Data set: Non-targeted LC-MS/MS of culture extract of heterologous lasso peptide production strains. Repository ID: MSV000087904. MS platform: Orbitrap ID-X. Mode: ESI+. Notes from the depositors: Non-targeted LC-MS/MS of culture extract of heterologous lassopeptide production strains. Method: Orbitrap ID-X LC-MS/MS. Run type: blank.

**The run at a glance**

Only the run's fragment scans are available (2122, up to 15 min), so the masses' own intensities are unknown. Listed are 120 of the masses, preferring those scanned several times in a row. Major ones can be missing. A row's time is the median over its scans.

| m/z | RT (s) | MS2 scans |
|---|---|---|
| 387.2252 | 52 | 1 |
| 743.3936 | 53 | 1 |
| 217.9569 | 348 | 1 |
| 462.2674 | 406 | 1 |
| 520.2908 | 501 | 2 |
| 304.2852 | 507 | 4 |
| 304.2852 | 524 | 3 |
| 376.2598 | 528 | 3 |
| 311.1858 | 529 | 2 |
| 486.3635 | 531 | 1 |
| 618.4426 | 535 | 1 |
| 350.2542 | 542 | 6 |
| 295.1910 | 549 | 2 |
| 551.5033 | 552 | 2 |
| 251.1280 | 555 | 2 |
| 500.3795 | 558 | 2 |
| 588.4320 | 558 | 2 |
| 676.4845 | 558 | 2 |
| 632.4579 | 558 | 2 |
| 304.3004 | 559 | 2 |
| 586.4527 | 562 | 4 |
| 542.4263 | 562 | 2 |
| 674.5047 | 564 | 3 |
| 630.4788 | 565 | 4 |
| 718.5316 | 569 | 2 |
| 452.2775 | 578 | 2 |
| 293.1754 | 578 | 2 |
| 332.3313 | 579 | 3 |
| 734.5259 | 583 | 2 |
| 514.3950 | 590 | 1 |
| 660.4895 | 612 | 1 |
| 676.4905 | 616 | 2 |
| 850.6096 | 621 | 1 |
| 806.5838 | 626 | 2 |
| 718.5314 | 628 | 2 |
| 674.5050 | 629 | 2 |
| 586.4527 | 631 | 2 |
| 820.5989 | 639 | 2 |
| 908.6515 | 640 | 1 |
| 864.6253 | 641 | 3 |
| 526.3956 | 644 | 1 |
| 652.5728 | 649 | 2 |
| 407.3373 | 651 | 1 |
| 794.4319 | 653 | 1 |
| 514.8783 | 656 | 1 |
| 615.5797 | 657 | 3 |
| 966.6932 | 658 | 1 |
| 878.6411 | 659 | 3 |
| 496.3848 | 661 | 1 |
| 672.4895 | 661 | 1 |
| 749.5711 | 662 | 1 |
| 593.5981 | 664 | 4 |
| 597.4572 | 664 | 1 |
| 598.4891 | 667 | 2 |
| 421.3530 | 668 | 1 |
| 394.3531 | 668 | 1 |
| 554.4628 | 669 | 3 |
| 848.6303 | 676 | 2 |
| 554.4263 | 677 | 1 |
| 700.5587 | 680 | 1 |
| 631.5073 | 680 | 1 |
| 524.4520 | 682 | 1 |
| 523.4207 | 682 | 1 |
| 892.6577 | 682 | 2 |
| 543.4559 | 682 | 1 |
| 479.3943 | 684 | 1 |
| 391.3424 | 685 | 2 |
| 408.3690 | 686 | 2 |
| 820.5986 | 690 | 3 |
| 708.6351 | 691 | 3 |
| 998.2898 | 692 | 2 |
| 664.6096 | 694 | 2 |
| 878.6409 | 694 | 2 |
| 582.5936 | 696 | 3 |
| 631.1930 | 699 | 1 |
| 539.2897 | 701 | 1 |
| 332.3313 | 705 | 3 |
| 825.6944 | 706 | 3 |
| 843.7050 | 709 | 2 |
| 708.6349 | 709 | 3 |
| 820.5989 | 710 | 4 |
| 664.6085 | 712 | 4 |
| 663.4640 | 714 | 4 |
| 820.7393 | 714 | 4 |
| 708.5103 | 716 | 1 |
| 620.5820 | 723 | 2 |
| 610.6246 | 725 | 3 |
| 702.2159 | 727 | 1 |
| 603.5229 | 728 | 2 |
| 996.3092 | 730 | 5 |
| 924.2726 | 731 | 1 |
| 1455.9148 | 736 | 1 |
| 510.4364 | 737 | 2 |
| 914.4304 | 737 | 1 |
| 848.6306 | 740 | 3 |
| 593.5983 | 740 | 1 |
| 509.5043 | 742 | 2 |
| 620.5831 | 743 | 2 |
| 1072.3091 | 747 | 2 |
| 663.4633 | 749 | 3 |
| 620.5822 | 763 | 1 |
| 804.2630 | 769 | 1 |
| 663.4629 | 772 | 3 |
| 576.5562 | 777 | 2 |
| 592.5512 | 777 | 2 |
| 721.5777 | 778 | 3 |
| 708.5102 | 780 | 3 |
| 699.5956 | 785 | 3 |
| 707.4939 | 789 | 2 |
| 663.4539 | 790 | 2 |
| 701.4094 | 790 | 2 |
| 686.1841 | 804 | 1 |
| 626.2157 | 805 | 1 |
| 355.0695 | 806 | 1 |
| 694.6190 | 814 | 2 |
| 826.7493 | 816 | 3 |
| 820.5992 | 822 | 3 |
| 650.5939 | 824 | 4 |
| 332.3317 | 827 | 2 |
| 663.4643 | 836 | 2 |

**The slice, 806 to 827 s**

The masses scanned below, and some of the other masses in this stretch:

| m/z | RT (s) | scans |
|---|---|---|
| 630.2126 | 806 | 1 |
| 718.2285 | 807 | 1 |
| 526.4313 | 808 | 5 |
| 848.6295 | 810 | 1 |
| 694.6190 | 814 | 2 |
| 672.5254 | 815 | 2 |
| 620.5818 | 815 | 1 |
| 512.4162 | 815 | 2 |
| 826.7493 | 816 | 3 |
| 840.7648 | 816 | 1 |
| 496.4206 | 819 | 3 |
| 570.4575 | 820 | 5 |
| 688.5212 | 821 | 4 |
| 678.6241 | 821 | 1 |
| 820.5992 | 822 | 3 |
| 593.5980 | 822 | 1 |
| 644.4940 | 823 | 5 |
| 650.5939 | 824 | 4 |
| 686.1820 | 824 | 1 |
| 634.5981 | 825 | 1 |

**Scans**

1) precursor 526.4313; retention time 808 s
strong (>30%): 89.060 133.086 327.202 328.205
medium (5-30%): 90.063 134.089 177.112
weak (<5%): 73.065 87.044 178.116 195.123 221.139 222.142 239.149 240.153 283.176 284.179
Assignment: Likely formula C27H56O8 ([M+NH4]+, ion C27H60NO8+). Confidence 0.92.
Fragment ions:
327.202 = C14H31O8+
Candidates for C27H56O8 [M+NH4]+, with the chance of each:
CCCCCCCCCCCCCOCCOCCOCCOCCOCCOCCOCCO 0.18
CCCCCCCCCCCC(C)OCCOCCOCCOCCOCCOCCOCCO (in silico) 0.06
not listed 0.76

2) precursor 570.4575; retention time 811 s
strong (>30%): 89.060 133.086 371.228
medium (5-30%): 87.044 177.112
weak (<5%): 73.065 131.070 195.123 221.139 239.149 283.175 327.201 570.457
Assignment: Likely formula C29H60O9 ([M+NH4]+, ion C29H64NO9+). Confidence 0.96.
Fragment ions:
87.044 = C4H7O2+
89.060 = C4H9O2+
283.175 = C12H27O7+
327.201 = C14H31O8+
371.228 = C16H35O9+
570.457 = C29H64NO9+ precursor
Candidates for C29H60O9 [M+NH4]+, with the chance of each:
CCCCCCCCCCCC(C)OCCOCCOCCOCCOCCOCCOCCOCCO 0.26
CCCCCCCCCCCCCOCCOCCOCCOCCOCCOCCOCCOCCO 0.14
CCCCCCCCCCC(CC)OCCOCCOCCOCCOCCOCCOCCOCCO (in silico) 0.04
CCCCCCC(CCCCCC)OCCOCCOCCOCCOCCOCCOCCOCCO (in silico) 0.03
not listed 0.53

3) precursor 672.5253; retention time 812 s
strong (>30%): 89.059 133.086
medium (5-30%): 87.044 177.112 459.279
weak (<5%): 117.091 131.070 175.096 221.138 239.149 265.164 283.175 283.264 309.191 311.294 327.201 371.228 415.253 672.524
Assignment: Likely formula C34H70O11 ([M+NH4]+, ion C34H74NO11+). Confidence 0.93. Class: Organooxygen compounds.
Fragment ions:
87.044 = C4H7O2+
89.059 = C4H9O2+
459.279 = C20H43O11+
672.524 = C34H74NO11+ precursor
Candidates for C34H70O11 [M+NH4]+, with the chance of each:
CCCCCCCCCCCCCCOCCOCCOCCOCCOCCOCCOCCOCCOCCOCCO 0.28
CCCCCCCCCCCCC(C)OCCOCCOCCOCCOCCOCCOCCOCCOCCOCCO (in silico) 0.05
not listed 0.67

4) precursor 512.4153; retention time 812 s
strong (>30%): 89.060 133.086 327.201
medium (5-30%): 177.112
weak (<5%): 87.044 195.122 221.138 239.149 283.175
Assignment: Likely formula C26H54O8 ([M+NH4]+, ion C26H58NO8+). Confidence 0.96.
Fragment ions:
89.060 = C4H9O2+
239.149 = C10H23O6+
283.175 = C12H27O7+
327.201 = C14H31O8+

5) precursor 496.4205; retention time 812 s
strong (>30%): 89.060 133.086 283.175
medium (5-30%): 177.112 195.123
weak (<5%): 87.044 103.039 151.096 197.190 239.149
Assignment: Likely formula C26H54O7 ([M+NH4]+, ion C26H58NO7+). Confidence 0.92.
Fragment ions:
195.123 = C8H19O5+
239.149 = C10H23O6+
283.175 = C12H27O7+

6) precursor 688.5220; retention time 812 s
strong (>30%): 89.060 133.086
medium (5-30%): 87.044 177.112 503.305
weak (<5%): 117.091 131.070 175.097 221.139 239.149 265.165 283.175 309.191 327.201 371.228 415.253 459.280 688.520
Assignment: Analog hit: Polidocanol | CCCCCCCCCCCCOCCOCCOCCOCCOCCOCCOCCOCCOCCO | [M+NH4]+ | delta +88.0524 | +C4H8O2. That gives C34H70O12 ([M+NH4]+). The link is tentative.
Fragment ions:
87.044 = C4H7O2+
89.060 = C4H9O2+
117.091 = C6H13O2+
131.070 = C6H11O3+
175.097 = C8H15O4+
221.139 = C10H21O5+
239.149 = C10H23O6+
265.165 = C12H25O6+
283.175 = C12H27O7+
309.191 = C14H29O7+
327.201 = C14H31O8+
371.228 = C16H35O9+
415.253 = C18H39O10+
503.305 = C22H47O12+
688.520 = C34H74NO12+ precursor

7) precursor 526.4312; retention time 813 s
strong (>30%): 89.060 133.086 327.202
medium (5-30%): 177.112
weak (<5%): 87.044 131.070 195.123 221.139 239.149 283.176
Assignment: Likely formula C27H56O8 ([M+NH4]+, ion C27H60NO8+). Confidence 0.99.
Fragment ions:
239.149 = C10H23O6+
283.176 = C12H27O7+
327.202 = C14H31O8+
Candidates for C27H56O8 [M+NH4]+, with the chance of each:
CCCCCCCCCCCCCOCCOCCOCCOCCOCCOCCOCCO 0.19
CCCCCCCCCCCC(C)OCCOCCOCCOCCOCCOCCOCCO (in silico) 0.10
not listed 0.71

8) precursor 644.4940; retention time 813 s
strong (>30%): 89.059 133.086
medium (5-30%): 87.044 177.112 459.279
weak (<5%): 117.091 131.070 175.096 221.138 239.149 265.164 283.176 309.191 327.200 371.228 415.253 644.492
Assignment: Level 3: related to the [M+NH4]+ ion of Polidocanol, CCCCCCCCCCCCOCCOCCOCCOCCOCCOCCOCCOCCOCCO, with +C2H4O (+44.0262 Da). Likely C32H66O11, observed as [M+NH4]+. The formula is firmer than the structure.
Fragment ions:
87.044 = C4H7O2+
89.059 = C4H9O2+
117.091 = C6H13O2+
131.070 = C6H11O3+
175.096 = C8H15O4+
221.138 = C10H21O5+
239.149 = C10H23O6+
265.164 = C12H25O6+
283.176 = C12H27O7+
309.191 = C14H29O7+
327.200 = C14H31O8+
371.228 = C16H35O9+
415.253 = C18H39O10+
459.279 = C20H43O11+
644.492 = C32H70NO11+ precursor

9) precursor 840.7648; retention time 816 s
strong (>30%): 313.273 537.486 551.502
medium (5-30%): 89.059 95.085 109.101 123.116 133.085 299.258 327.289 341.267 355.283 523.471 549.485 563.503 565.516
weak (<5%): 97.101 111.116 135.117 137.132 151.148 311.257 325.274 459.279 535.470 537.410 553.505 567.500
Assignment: Best ion formula, uncertain: C51H102NO7+.
Fragment ions:
95.085 = C7H11+
97.101 = C7H13+
109.101 = C8H13+
123.116 = C9H15+
137.132 = C10H17+
299.258 = C18H35O3+
311.257 = C19H35O3+
313.273 = C19H37O3+
327.289 = C20H39O3+
341.267 = C20H37O4+
355.283 = C21H39O4+
523.471 = C33H63O4+
537.486 = C34H65O4+
551.502 = C35H67O4+
565.516 = C36H69O4+

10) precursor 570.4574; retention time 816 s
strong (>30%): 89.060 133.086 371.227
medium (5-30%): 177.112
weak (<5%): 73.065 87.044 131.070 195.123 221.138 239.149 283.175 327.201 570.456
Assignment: Likely formula C29H60O9 ([M+NH4]+, ion C29H64NO9+). Confidence 0.96. Class: Organooxygen compounds.
Fragment ions:
87.044 = C4H7O2+
89.060 = C4H9O2+
283.175 = C12H27O7+
327.201 = C14H31O8+
371.227 = C16H35O9+
570.456 = C29H64NO9+ precursor
Candidates for C29H60O9 [M+NH4]+, with the chance of each:
CCCCCCCCCCCC(C)OCCOCCOCCOCCOCCOCCOCCOCCO 0.26
CCCCCCCCCCCCCOCCOCCOCCOCCOCCOCCOCCOCCO 0.14
CCCCCCCCCCC(CC)OCCOCCOCCOCCOCCOCCOCCOCCO (in silico) 0.04
CCCCCCC(CCCCCC)OCCOCCOCCOCCOCCOCCOCCOCCO (in silico) 0.03
not listed 0.53

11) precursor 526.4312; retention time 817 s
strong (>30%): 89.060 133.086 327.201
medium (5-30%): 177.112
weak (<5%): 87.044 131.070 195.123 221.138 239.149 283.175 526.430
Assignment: Likely formula C27H56O8 ([M+NH4]+, ion C27H60NO8+). Confidence 0.99.
Fragment ions:
239.149 = C10H23O6+
283.175 = C12H27O7+
327.201 = C14H31O8+
526.430 = C27H60NO8+ precursor
Candidates for C27H56O8 [M+NH4]+, with the chance of each:
CCCCCCCCCCCCCOCCOCCOCCOCCOCCOCCOCCO 0.19
CCCCCCCCCCCC(C)OCCOCCOCCOCCOCCOCCOCCO (in silico) 0.10
not listed 0.71

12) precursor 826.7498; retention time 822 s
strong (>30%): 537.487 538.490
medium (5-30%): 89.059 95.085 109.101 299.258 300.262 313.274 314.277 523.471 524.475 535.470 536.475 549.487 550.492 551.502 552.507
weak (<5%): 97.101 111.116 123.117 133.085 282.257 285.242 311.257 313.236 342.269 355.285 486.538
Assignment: Best ion formula, uncertain: C50H100NO7+.

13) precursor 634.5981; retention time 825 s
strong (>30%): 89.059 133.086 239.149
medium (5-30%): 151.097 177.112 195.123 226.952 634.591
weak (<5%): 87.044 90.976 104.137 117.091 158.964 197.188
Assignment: Small ions: 89.059 C4H9O2+. Commonly read as 89.059 (polyethylene glycol unit), though other structures fit.

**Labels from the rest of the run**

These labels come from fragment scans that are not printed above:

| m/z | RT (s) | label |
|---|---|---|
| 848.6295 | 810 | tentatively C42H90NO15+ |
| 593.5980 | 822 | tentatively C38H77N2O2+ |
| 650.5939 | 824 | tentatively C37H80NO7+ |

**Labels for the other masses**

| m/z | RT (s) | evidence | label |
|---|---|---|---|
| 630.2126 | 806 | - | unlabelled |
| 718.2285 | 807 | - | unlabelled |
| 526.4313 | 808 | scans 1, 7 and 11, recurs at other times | probably C27H56O8 [M+NH4]+ (perhaps background, or a peak's tail) |
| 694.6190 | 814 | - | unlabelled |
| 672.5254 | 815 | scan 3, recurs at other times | probably C34H70O11 [M+NH4]+ (perhaps background, or a peak's tail) |
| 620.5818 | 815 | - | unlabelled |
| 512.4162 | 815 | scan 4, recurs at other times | probably C26H54O8 [M+NH4]+ (perhaps background, or a peak's tail) |
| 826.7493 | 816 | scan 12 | tentatively C50H100NO7+ |
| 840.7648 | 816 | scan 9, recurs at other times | tentatively C51H102NO7+ (perhaps background, or a peak's tail) |
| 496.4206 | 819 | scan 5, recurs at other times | probably C26H54O7 [M+NH4]+ (perhaps background, or a peak's tail) |
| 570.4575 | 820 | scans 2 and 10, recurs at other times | probably C29H60O9 [M+NH4]+ (perhaps background, or a peak's tail) |
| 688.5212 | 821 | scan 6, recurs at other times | probably C34H70O12 [M+NH4]+ (perhaps background, or a peak's tail) |
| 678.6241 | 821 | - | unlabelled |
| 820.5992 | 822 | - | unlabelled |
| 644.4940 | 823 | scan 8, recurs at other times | probably C32H66O11 [M+NH4]+ (perhaps background, or a peak's tail) |
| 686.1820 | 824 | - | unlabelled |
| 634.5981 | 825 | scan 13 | unlabelled |